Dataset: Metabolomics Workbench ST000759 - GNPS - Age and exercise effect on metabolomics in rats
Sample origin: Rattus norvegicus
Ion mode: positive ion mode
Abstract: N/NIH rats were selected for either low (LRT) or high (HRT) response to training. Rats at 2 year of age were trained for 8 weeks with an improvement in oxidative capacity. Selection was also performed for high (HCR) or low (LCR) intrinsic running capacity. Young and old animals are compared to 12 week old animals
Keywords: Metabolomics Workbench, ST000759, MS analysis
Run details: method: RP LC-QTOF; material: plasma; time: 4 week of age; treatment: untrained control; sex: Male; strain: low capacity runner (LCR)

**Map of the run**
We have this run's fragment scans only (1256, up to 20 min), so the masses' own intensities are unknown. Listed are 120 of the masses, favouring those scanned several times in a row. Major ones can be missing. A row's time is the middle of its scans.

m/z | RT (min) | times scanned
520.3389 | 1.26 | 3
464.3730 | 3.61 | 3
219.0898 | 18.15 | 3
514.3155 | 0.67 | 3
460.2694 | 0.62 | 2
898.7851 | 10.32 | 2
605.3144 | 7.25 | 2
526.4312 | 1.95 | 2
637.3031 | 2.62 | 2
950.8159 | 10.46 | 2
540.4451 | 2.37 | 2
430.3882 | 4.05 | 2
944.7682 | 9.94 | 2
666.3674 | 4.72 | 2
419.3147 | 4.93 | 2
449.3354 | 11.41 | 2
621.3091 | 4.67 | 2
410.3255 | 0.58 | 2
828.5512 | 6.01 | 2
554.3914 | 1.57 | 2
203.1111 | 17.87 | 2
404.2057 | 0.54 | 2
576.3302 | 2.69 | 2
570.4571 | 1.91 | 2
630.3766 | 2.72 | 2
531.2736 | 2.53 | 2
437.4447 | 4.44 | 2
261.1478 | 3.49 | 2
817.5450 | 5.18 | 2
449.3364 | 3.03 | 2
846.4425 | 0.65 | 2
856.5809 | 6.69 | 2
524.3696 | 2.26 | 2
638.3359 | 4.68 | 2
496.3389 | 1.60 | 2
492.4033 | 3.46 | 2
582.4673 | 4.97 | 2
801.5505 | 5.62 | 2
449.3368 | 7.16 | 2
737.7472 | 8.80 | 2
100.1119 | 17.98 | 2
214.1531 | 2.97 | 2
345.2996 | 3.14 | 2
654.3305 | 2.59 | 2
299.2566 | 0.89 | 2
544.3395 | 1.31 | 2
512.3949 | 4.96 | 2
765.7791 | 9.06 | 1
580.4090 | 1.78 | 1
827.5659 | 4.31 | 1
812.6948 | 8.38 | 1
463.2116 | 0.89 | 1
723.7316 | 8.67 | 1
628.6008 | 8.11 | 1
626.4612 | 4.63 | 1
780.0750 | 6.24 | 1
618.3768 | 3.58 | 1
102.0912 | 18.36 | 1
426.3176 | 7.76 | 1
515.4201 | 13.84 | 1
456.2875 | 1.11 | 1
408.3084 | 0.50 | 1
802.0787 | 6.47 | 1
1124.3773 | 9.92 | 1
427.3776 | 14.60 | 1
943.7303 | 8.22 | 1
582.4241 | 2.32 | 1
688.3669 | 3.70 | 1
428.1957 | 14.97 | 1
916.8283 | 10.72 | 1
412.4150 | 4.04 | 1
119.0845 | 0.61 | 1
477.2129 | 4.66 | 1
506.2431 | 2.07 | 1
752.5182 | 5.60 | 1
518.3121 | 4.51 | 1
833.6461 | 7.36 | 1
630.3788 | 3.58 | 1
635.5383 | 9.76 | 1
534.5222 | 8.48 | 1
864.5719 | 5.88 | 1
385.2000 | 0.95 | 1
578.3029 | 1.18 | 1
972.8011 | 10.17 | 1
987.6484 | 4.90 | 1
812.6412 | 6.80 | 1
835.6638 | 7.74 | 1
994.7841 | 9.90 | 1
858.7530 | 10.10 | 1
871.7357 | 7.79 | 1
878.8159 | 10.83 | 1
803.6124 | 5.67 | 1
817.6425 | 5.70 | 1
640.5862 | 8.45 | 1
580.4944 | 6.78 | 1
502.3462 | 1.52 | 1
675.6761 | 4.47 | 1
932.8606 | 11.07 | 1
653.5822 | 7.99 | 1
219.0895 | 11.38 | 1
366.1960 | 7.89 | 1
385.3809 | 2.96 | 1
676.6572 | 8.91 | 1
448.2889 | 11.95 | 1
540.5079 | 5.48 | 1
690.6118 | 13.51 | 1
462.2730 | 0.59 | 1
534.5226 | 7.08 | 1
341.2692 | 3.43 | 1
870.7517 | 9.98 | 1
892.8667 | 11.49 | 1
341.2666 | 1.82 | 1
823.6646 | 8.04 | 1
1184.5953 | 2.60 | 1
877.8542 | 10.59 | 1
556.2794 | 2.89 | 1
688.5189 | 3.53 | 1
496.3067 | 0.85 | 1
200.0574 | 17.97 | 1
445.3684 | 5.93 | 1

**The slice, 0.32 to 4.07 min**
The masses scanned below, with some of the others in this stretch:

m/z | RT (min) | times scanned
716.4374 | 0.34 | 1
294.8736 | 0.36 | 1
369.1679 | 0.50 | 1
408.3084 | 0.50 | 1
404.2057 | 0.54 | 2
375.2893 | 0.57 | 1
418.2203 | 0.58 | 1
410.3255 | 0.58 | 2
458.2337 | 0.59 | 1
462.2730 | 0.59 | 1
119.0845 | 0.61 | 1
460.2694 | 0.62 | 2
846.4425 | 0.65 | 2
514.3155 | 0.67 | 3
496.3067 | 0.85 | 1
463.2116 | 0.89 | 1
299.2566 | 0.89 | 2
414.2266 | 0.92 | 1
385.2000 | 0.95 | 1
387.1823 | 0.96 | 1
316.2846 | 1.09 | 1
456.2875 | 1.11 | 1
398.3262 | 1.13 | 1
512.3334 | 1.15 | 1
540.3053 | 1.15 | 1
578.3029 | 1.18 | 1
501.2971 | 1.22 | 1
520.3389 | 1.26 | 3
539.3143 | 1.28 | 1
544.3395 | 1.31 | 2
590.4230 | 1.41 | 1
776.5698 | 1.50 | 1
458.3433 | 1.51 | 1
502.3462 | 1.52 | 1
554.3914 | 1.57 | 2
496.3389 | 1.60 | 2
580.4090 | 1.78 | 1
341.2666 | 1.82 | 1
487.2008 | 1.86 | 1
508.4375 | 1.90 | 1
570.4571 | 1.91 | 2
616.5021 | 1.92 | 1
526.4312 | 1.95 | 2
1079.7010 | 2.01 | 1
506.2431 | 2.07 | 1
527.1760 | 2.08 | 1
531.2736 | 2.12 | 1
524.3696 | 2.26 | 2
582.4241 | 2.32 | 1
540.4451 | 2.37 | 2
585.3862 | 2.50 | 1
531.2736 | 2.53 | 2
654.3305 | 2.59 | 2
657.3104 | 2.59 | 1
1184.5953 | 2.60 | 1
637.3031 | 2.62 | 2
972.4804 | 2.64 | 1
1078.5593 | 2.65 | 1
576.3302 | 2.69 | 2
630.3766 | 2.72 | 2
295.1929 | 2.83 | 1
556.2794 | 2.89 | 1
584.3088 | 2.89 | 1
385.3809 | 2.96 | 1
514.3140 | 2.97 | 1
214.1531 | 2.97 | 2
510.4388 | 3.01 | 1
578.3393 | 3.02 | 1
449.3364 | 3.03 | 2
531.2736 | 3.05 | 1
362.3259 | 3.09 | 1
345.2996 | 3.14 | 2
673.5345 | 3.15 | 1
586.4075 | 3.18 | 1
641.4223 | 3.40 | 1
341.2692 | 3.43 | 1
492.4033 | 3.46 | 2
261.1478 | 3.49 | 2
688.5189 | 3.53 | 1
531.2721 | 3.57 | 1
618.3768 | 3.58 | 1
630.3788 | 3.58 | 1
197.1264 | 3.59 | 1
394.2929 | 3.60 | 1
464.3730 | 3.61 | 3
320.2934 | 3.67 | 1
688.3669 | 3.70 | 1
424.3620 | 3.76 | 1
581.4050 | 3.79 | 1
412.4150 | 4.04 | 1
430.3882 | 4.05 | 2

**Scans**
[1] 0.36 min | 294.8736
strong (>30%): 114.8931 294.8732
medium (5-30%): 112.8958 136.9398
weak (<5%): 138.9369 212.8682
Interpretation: Reads as inorganic or metal-containing ion. Confidence 0.80.

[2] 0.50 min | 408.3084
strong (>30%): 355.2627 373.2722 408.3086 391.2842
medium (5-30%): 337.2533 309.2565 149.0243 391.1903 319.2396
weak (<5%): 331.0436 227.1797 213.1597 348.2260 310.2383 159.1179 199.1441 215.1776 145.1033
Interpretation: Likely 12-Ketolithocholic acid, CC(CCC(=O)O)C1CCC2C3CCC4CC(O)CCC4(C)C3CC(=O)C12C or a close isomer (C24H38O4, [M+NH4]+). Confidence 0.85.
Peak assignments: 149.0243: C8H5O3+; 309.2565: C23H33+; 337.2533: C24H33O+; 355.2627: C24H35O2+ (loss of 2 H2O + NH3); 373.2722: C24H37O3+ (loss of H2O + NH3); 391.2842: C24H39O4+ (loss of NH3); 408.3086: precursor
Structure candidates for C24H38O4 [M+NH4]+, most likely first: 0.42 12-Ketolithocholic acid, CC(CCC(=O)O)C1CCC2C3CCC4CC(O)CCC4(C)C3CC(=O)C12C; 0.12 3a,7k-chenodeoxy-cholic-acid, CC(CCC(=O)O)C1CCC2C3C(=O)CC4CC(O)CCC4(C)C3CCC12C; 0.11 7beta-Hydroxy-12-oxo-5beta-cholan-24-oic Acid, CC(CCC(=O)O)C1CCC2C3C(O)CC4CCCCC4(C)C3CC(=O)C12C; 0.07 3beta-Hydroxy-11-oxo-5beta-cholan-24-oic Acid, CC(CCC(=O)O)C1CCC2C3CCC4CC(O)CCC4(C)C3C(=O)CC12C; 0.05 CC(CC(O)C(=O)O)C1CCC2C3CCC4CCCCC4(C)C3CC(=O)C12C; 0.23 none of these

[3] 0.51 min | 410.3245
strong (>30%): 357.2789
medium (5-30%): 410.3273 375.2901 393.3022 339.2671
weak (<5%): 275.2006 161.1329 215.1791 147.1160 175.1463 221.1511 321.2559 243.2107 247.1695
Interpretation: [M+NH4]+ of C24H40O4: ChenoDeoxyCholic acid, CC(CCC(=O)O)C1CCC2C3C(O)CC4CC(O)CCC4(C)C3CCC12C, or an isomer much like it. Confidence 0.96. Class: Steroids and steroid derivatives.
Peak assignments: 339.2671: C24H35O+; 357.2789: C24H37O2+ (loss of 2 H2O + NH3); 375.2901: C24H39O3+ (loss of H2O + NH3); 393.3022: C24H41O4+ (loss of NH3); 410.3273: precursor

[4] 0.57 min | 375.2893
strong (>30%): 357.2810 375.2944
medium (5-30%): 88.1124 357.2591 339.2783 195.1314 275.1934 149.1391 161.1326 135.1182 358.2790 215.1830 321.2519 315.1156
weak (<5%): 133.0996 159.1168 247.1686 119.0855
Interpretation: Appears at about the same time as scan 3, and the two masses fit one molecule, C24H40O4, as [M+NH4]+ there and [M+H-H2O]+ here. That would make the ion C24H39O3+.
Peak assignments: 119.0855: C9H11+; 159.1168: C12H15+; 161.1326: C12H17+; 247.1686: C16H23O2+; 357.2810: C24H37O2+ (loss of H2O)

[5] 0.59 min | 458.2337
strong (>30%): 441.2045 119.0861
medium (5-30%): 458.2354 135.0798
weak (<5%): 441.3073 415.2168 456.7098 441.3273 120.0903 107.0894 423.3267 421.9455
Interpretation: Ranked ion formulas (unconfirmed): C21H36N3O6S+, score 0.09. Fragments with one fitting formula: 119.0861 C9H11+.

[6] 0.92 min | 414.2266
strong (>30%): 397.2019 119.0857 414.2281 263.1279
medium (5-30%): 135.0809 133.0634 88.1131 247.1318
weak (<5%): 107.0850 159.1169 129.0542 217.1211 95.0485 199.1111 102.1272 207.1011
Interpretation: The ion is C24H32NO5+. Confidence 0.99.
Peak assignments: 107.0850: C8H11+; 119.0857: C9H11+; 129.0542: C6H9O3+; 135.0809: C9H11O+; 159.1169: C12H15+; 247.1318: C15H19O3+; 263.1279: C15H19O4+; 397.2019: C24H29O5+ (loss of NH3); 414.2281: precursor

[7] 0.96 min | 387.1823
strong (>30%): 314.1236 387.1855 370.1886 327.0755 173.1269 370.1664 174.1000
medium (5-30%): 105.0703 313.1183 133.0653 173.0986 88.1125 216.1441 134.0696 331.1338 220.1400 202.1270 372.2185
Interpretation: Fragments with one fitting formula: 105.0703 C8H9+, 88.1125 C5H14N+.

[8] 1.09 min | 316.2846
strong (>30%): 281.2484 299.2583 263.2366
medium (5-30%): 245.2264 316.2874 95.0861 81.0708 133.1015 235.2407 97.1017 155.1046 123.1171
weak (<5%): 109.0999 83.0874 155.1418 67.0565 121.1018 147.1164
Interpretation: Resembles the [M+NH4]+ spectrum of Nephromopsic acid (CCCCCCCCCCCCCC1OC(=O)C(C)C1C(=O)O, m/z 344.2795); the precursor differs by -CO. (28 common, 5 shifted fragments) Formula C18H34O3, [M+NH4]+. The formula is firmer than the structure.
Peak assignments: 81.0708: C6H9+; 95.0861: C7H11+; 97.1017: C7H13+; 121.1018: C9H13+; 123.1171: C9H15+; 133.1015: C10H13+; 147.1164: C11H15+; 235.2407: C17H31+; 245.2264: C18H29+; 263.2366: C18H31O+ (loss of 2 H2O + NH3); 281.2484: C18H33O2+ (loss of H2O + NH3); 299.2583: C18H35O3+ (loss of NH3); 316.2874: precursor

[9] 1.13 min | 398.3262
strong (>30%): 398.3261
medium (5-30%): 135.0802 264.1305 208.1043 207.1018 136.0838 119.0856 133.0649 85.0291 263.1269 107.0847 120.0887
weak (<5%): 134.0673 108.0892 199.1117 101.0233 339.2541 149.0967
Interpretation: Ion formula probably C23H44NO4+. Confidence 0.57.
Peak assignments: 85.0291: C4H5O2+; 101.0233: C4H5O3+; 107.0847: C8H11+; 119.0856: C9H11+; 133.0649: C9H9O+; 135.0802: C9H11O+; 149.0967: C10H13O+; 199.1117: C14H15O+; 207.1018: C12H15O3+; 339.2541: C20H35O4+ (loss of C3H9N); 398.3261: precursor

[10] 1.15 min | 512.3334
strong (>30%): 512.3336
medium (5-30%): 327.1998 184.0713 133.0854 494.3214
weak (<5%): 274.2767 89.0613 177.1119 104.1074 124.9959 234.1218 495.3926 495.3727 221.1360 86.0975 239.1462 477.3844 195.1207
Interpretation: Ion formula probably C24H51NO8P+. A better scan would help confirm this.

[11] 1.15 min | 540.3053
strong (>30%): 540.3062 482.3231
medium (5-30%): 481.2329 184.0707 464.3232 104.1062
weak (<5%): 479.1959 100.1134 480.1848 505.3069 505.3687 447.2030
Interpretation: Ion formula probably C26H48NNaO7P+. A better scan would help confirm this.

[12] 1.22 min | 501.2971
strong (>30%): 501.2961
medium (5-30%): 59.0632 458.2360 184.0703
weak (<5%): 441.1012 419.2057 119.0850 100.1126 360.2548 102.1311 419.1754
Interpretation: Fragments with one fitting formula: 119.0850 C9H11+, 100.1126 C6H14N+.

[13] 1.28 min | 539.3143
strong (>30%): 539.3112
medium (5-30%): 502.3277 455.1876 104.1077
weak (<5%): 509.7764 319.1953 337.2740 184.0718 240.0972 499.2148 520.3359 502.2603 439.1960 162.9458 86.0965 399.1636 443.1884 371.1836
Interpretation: Fragments with one fitting formula: 104.1077 C5H14NO+, 86.0965 C5H12N+. Possible markers: 104.1077 (choline).

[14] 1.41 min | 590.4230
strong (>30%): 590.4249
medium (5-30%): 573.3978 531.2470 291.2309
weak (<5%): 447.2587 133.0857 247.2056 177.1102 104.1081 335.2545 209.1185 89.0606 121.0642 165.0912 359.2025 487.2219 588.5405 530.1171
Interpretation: Tentatively CCCCCCCCCc1ccc(OCCOCCOCCOCCOCCOCCOCCOCCO)cc1 or a related isomer (C31H56O9, [M+NH4]+). Confidence 0.52. Class: Phenol ethers.
Peak assignments: 121.0642: C8H9O+; 209.1185: C12H17O3+; 247.2056: C17H27O+; 291.2309: C19H31O2+; 447.2587: C22H39O9+; 573.3978: C31H57O9+ (loss of NH3); 590.4249: precursor
Structure candidates for C31H56O9 [M+NH4]+, most likely first: 0.43 CCCCCCCCCc1ccc(OCCOCCOCCOCCOCCOCCOCCOCCO)cc1; 0.11 CCCCCCC(C)(C)c1ccc(OCCOCCOCCOCCOCCOCCOCCOCCO)cc1; 0.04 CCCCC(CCCC)c1ccc(OCCOCCOCCOCCOCCOCCOCCOCCO)cc1; 0.04 CCC(C)CCC(CC)c1ccc(OCCOCCOCCOCCOCCOCCOCCOCCO)cc1; 0.38 none of these

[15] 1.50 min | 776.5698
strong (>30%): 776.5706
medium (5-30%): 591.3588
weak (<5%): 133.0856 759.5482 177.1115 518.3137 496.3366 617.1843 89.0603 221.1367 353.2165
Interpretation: Likely formula C38H78O14 ([M+NH4]+, ion C38H82NO14+). Confidence 0.77.
Peak assignments: 89.0603: C4H9O2+; 133.0856: C6H13O3+; 177.1115: C8H17O4+; 353.2165: C16H33O8+; 591.3588: C26H55O14+; 759.5482: C38H79O14+ (loss of NH3); 776.5706: precursor
Structure candidates for C38H78O14 [M+NH4]+, most likely first: 0.21 CCCCCCCCCCCCOCCOCCOCCOCCOCCOCCOCCOCCOCCOCCOCCOCCOCCO; 0.79 none of these

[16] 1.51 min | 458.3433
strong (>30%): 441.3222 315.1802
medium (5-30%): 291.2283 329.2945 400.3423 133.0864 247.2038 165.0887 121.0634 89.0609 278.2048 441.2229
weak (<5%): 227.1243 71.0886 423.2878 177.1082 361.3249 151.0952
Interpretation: Fragments with one fitting formula: 133.0864 C6H13O3+, 89.0609 C4H9O2+.

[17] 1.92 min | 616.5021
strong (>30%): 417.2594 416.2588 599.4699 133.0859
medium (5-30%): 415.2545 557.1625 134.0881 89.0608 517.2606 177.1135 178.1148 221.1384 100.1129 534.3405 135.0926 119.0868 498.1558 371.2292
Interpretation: Fragments with one fitting formula: 100.1129 C6H14N+, 89.0608 C4H9O2+.

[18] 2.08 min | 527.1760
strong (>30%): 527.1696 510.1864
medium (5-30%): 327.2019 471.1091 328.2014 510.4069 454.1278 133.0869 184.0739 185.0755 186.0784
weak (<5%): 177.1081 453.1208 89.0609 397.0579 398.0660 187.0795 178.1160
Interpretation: Fragments with one fitting formula: 133.0869 C6H13O3+, 89.0609 C4H9O2+.

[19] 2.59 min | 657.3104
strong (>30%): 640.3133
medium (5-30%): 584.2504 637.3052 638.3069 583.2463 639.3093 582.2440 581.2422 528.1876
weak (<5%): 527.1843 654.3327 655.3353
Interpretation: Losses from the precursor: HF to 637.3052.

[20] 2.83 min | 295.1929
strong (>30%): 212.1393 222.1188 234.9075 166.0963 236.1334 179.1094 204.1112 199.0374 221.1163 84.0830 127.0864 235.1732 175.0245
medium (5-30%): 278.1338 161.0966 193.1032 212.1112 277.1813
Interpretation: Losses from the precursor: C2H4O2 to 235.1732.

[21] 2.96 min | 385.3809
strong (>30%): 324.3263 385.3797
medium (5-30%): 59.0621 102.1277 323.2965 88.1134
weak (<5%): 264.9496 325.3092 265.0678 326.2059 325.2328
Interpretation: Ranked ion formulas (unconfirmed): C23H49N2O2+, score 0.08. Fragments with one fitting formula: 102.1277 C6H16N+.

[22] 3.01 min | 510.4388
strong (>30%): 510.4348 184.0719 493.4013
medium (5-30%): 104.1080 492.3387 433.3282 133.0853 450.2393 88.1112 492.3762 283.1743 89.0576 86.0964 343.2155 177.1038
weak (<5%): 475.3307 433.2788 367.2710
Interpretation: Fragments with one fitting formula: 104.1080 C5H14NO+, 88.1112 C5H14N+, 86.0964 C5H12N+. Possible markers: 104.1080 (choline).

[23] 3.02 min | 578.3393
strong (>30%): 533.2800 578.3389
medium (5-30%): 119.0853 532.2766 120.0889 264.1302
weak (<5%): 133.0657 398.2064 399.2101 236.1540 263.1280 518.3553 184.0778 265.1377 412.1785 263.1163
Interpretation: Losses from the precursor: C2H7N to 533.2800. Fragments with one fitting formula: 119.0853 C9H11+.

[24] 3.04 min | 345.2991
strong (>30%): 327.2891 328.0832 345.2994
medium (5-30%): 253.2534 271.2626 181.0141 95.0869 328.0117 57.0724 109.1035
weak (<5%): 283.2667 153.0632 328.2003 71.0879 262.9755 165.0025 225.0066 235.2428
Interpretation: The ion is C20H41O4+. Another ion of the same compound would help confirm this. Confidence 0.92.
Peak assignments: 253.2534: C17H33O+ (loss of C3H8O3); 271.2626: C17H35O2+ (loss of C3H6O2); 327.2891: C20H39O3+ (loss of H2O); 345.2994: precursor

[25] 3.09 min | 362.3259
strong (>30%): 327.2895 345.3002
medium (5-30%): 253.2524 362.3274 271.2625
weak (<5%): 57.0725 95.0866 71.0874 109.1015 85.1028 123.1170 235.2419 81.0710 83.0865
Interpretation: Probably MG 17:0, C20H40O4, as [M+NH4]+. Confidence 0.83.
Peak assignments: 95.0866: C7H11+; 253.2524: C17H33O+; 271.2625: C17H35O2+ (loss of C3H9NO2); 327.2895: C20H39O3+ (loss of H2O + NH3); 345.3002: C20H41O4+ (loss of NH3); 362.3274: precursor

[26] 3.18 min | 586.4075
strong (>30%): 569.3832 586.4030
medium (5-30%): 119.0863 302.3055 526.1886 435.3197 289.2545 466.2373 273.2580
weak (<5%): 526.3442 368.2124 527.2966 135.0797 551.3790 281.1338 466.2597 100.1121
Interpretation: Losses from the precursor: NH3 to 569.3832. Fragments with one fitting formula: 119.0863 C9H11+.

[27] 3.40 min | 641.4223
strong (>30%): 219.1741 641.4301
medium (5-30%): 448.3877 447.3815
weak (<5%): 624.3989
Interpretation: No annotation.

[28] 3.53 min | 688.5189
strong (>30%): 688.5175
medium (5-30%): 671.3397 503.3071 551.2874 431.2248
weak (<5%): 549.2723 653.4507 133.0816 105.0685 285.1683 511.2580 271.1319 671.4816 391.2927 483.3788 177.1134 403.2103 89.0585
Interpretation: Ion formula probably C34H74NO12+. This spectrum alone may not be enough to confirm it.

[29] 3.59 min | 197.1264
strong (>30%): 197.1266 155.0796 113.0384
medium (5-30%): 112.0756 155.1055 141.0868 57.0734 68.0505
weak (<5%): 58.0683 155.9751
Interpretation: Losses from the precursor: C3H6 to 155.0796.

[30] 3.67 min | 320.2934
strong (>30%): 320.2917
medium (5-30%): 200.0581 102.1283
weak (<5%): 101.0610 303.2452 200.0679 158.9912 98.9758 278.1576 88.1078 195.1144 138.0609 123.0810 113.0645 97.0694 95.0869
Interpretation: Fragments with one fitting formula: 123.0810 C8H11O+, 102.1283 C6H16N+.

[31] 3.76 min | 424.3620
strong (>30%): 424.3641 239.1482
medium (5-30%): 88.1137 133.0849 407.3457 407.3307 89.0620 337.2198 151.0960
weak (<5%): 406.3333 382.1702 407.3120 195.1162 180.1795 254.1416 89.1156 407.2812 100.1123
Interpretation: Ion formula probably C22H50NO6+. This spectrum alone may not be enough to confirm it. Confidence 0.65.
Peak assignments: 151.0960: C6H15O4+; 239.1482: C10H23O6+; 424.3641: precursor
Structure candidates for C22H46O6 [M+NH4]+, most likely first: 0.46 Laureth-5, CCCCCCCCCCCCOCCOCCOCCOCCOCCO; 0.54 none of these

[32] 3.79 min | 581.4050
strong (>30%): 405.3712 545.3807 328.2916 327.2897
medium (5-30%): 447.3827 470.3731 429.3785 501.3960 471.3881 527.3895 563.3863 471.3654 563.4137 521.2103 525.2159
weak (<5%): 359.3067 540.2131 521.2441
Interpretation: The ion is C33H57O8+. Another ion of the same compound would help confirm this. Confidence 0.92.
Peak assignments: 327.2897: C20H39O3+; 405.3712: C27H49O2+; 447.3827: C29H51O3+; 470.3731: C31H50O3+•; 471.3654: C27H51O6+; 501.3960: C32H53O4+ (loss of CH4O4); 545.3807: C33H53O6+ (loss of 2 H2O)

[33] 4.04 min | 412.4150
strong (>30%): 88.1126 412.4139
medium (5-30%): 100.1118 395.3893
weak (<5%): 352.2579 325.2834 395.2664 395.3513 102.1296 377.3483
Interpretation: The ion is C26H54NO2+. Confidence 0.98.
Peak assignments: 88.1126: C5H14N+; 100.1118: C6H14N+; 395.3893: C26H51O2+ (loss of NH3); 412.4139: precursor

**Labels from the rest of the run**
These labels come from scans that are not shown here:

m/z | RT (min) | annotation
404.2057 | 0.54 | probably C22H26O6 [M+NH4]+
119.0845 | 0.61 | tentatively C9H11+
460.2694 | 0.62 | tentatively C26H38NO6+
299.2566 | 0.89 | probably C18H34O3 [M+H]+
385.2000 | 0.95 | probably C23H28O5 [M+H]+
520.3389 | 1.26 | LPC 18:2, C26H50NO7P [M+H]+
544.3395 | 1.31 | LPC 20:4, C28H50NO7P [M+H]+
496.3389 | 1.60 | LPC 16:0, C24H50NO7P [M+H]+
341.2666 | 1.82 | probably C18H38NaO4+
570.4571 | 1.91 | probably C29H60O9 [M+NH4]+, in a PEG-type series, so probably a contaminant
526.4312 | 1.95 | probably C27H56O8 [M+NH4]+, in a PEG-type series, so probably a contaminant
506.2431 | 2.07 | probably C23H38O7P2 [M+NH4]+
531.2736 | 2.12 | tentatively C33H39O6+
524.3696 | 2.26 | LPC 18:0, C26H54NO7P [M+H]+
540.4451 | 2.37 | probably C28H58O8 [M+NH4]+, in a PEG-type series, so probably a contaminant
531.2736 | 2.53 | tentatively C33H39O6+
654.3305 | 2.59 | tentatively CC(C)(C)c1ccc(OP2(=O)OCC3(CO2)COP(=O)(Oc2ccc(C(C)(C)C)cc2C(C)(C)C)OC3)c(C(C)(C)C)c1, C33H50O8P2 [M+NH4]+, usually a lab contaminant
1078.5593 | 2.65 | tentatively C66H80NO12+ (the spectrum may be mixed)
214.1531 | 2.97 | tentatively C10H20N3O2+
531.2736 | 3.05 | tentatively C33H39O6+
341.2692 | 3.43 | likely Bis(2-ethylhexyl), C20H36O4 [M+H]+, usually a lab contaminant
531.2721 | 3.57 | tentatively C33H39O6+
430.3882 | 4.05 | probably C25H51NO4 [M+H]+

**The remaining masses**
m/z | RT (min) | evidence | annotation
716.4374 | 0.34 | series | likely an ethoxylated polymer, in a series with steps of C2H4O
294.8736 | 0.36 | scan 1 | probably an inorganic or metal-containing ion
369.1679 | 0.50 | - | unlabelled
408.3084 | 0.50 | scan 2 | likely 12-Ketolithocholic acid or an isomer, C24H38O4 [M+NH4]+
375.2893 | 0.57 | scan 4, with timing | probably [M+H-H2O]+ of the molecule that gives 410.3255 (ChenoDeoxyCholic acid or an isomer)
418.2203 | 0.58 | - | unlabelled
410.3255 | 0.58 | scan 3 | ChenoDeoxyCholic acid or an isomer, C24H40O4 [M+NH4]+
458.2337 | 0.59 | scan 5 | unlabelled
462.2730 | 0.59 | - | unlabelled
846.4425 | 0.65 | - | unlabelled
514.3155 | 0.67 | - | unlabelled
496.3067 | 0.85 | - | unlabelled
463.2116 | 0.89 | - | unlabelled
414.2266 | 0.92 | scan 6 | C24H32NO5+
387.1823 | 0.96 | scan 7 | unlabelled
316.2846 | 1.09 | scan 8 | probably C18H34O3 [M+NH4]+
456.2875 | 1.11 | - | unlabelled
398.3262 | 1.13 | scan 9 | tentatively C23H44NO4+
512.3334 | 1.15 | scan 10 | tentatively C24H51NO8P+
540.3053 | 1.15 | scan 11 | tentatively C26H48NNaO7P+
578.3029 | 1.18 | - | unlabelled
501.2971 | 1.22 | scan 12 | unlabelled
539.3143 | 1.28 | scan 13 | unlabelled
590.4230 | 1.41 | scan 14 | tentatively CCCCCCCCCc1ccc(OCCOCCOCCOCCOCCOCCOCCOCCO)cc1 or an isomer, C31H56O9 [M+NH4]+, usually a lab contaminant
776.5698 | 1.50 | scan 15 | probably C38H78O14 [M+NH4]+
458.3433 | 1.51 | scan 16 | unlabelled
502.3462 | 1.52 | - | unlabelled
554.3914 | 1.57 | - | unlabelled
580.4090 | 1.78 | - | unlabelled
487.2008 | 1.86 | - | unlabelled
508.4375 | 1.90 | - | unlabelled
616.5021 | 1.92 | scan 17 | unlabelled
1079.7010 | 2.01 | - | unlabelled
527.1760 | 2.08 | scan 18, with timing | probably [M+K]+ of the molecule that gives 506.2431 (C23H38O7P2)
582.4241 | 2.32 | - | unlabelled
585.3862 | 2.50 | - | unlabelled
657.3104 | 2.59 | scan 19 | unlabelled
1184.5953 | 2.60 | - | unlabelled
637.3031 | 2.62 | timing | probably [M+H]+ of the molecule that gives 654.3305 (C33H50O8P2), usually a lab contaminant
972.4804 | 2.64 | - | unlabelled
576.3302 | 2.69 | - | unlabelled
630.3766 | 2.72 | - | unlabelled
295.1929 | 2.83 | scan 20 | unlabelled
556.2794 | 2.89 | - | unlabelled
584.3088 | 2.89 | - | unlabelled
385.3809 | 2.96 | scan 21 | unlabelled
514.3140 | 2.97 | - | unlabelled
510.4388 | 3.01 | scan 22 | unlabelled
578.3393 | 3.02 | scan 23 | unlabelled
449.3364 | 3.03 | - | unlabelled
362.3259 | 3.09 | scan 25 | likely MG 17:0, C20H40O4 [M+NH4]+
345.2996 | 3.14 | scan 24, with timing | probably [M+H]+ of the molecule that gives 362.3259 (likely MG 17:0)
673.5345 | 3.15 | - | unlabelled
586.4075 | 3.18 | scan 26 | unlabelled
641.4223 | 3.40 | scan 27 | unlabelled
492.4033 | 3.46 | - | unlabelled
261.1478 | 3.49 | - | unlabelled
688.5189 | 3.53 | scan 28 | tentatively C34H74NO12+
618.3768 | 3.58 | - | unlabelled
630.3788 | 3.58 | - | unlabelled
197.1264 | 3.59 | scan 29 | unlabelled
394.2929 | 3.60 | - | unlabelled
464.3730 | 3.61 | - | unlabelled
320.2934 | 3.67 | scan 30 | unlabelled
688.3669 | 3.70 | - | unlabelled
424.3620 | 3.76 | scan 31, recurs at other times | tentatively C22H50NO6+ (perhaps background, or a peak's tail)
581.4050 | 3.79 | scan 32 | probably C33H57O8+
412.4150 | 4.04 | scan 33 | C26H54NO2+

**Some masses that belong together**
- At 0.58 min, 2 masses probably come from one molecule, ChenoDeoxyCholic acid or an isomer (C24H40O4): 410.3255 [M+NH4]+ and 375.2893 [M+H-H2O]+.
- At 2.07 min, 2 masses probably come from one molecule, C23H38O7P2: 506.2431 [M+NH4]+ and 527.1760 [M+K]+.
- At 2.59 min, 2 masses probably come from one molecule, tentatively CC(C)(C)c1ccc(OP2(=O)OCC3(CO2)COP(=O)(Oc2ccc(C(C)(C)C)cc2C(C)(C)C)OC3)c(C(C)(C)C)c1 (C33H50O8P2), usually a lab contaminant: 654.3305 [M+NH4]+ and 637.3031 [M+H]+.
- At 3.09 min, 2 masses probably come from one molecule, likely MG 17:0 (C20H40O4): 362.3259 [M+NH4]+ and 345.2996 [M+H]+.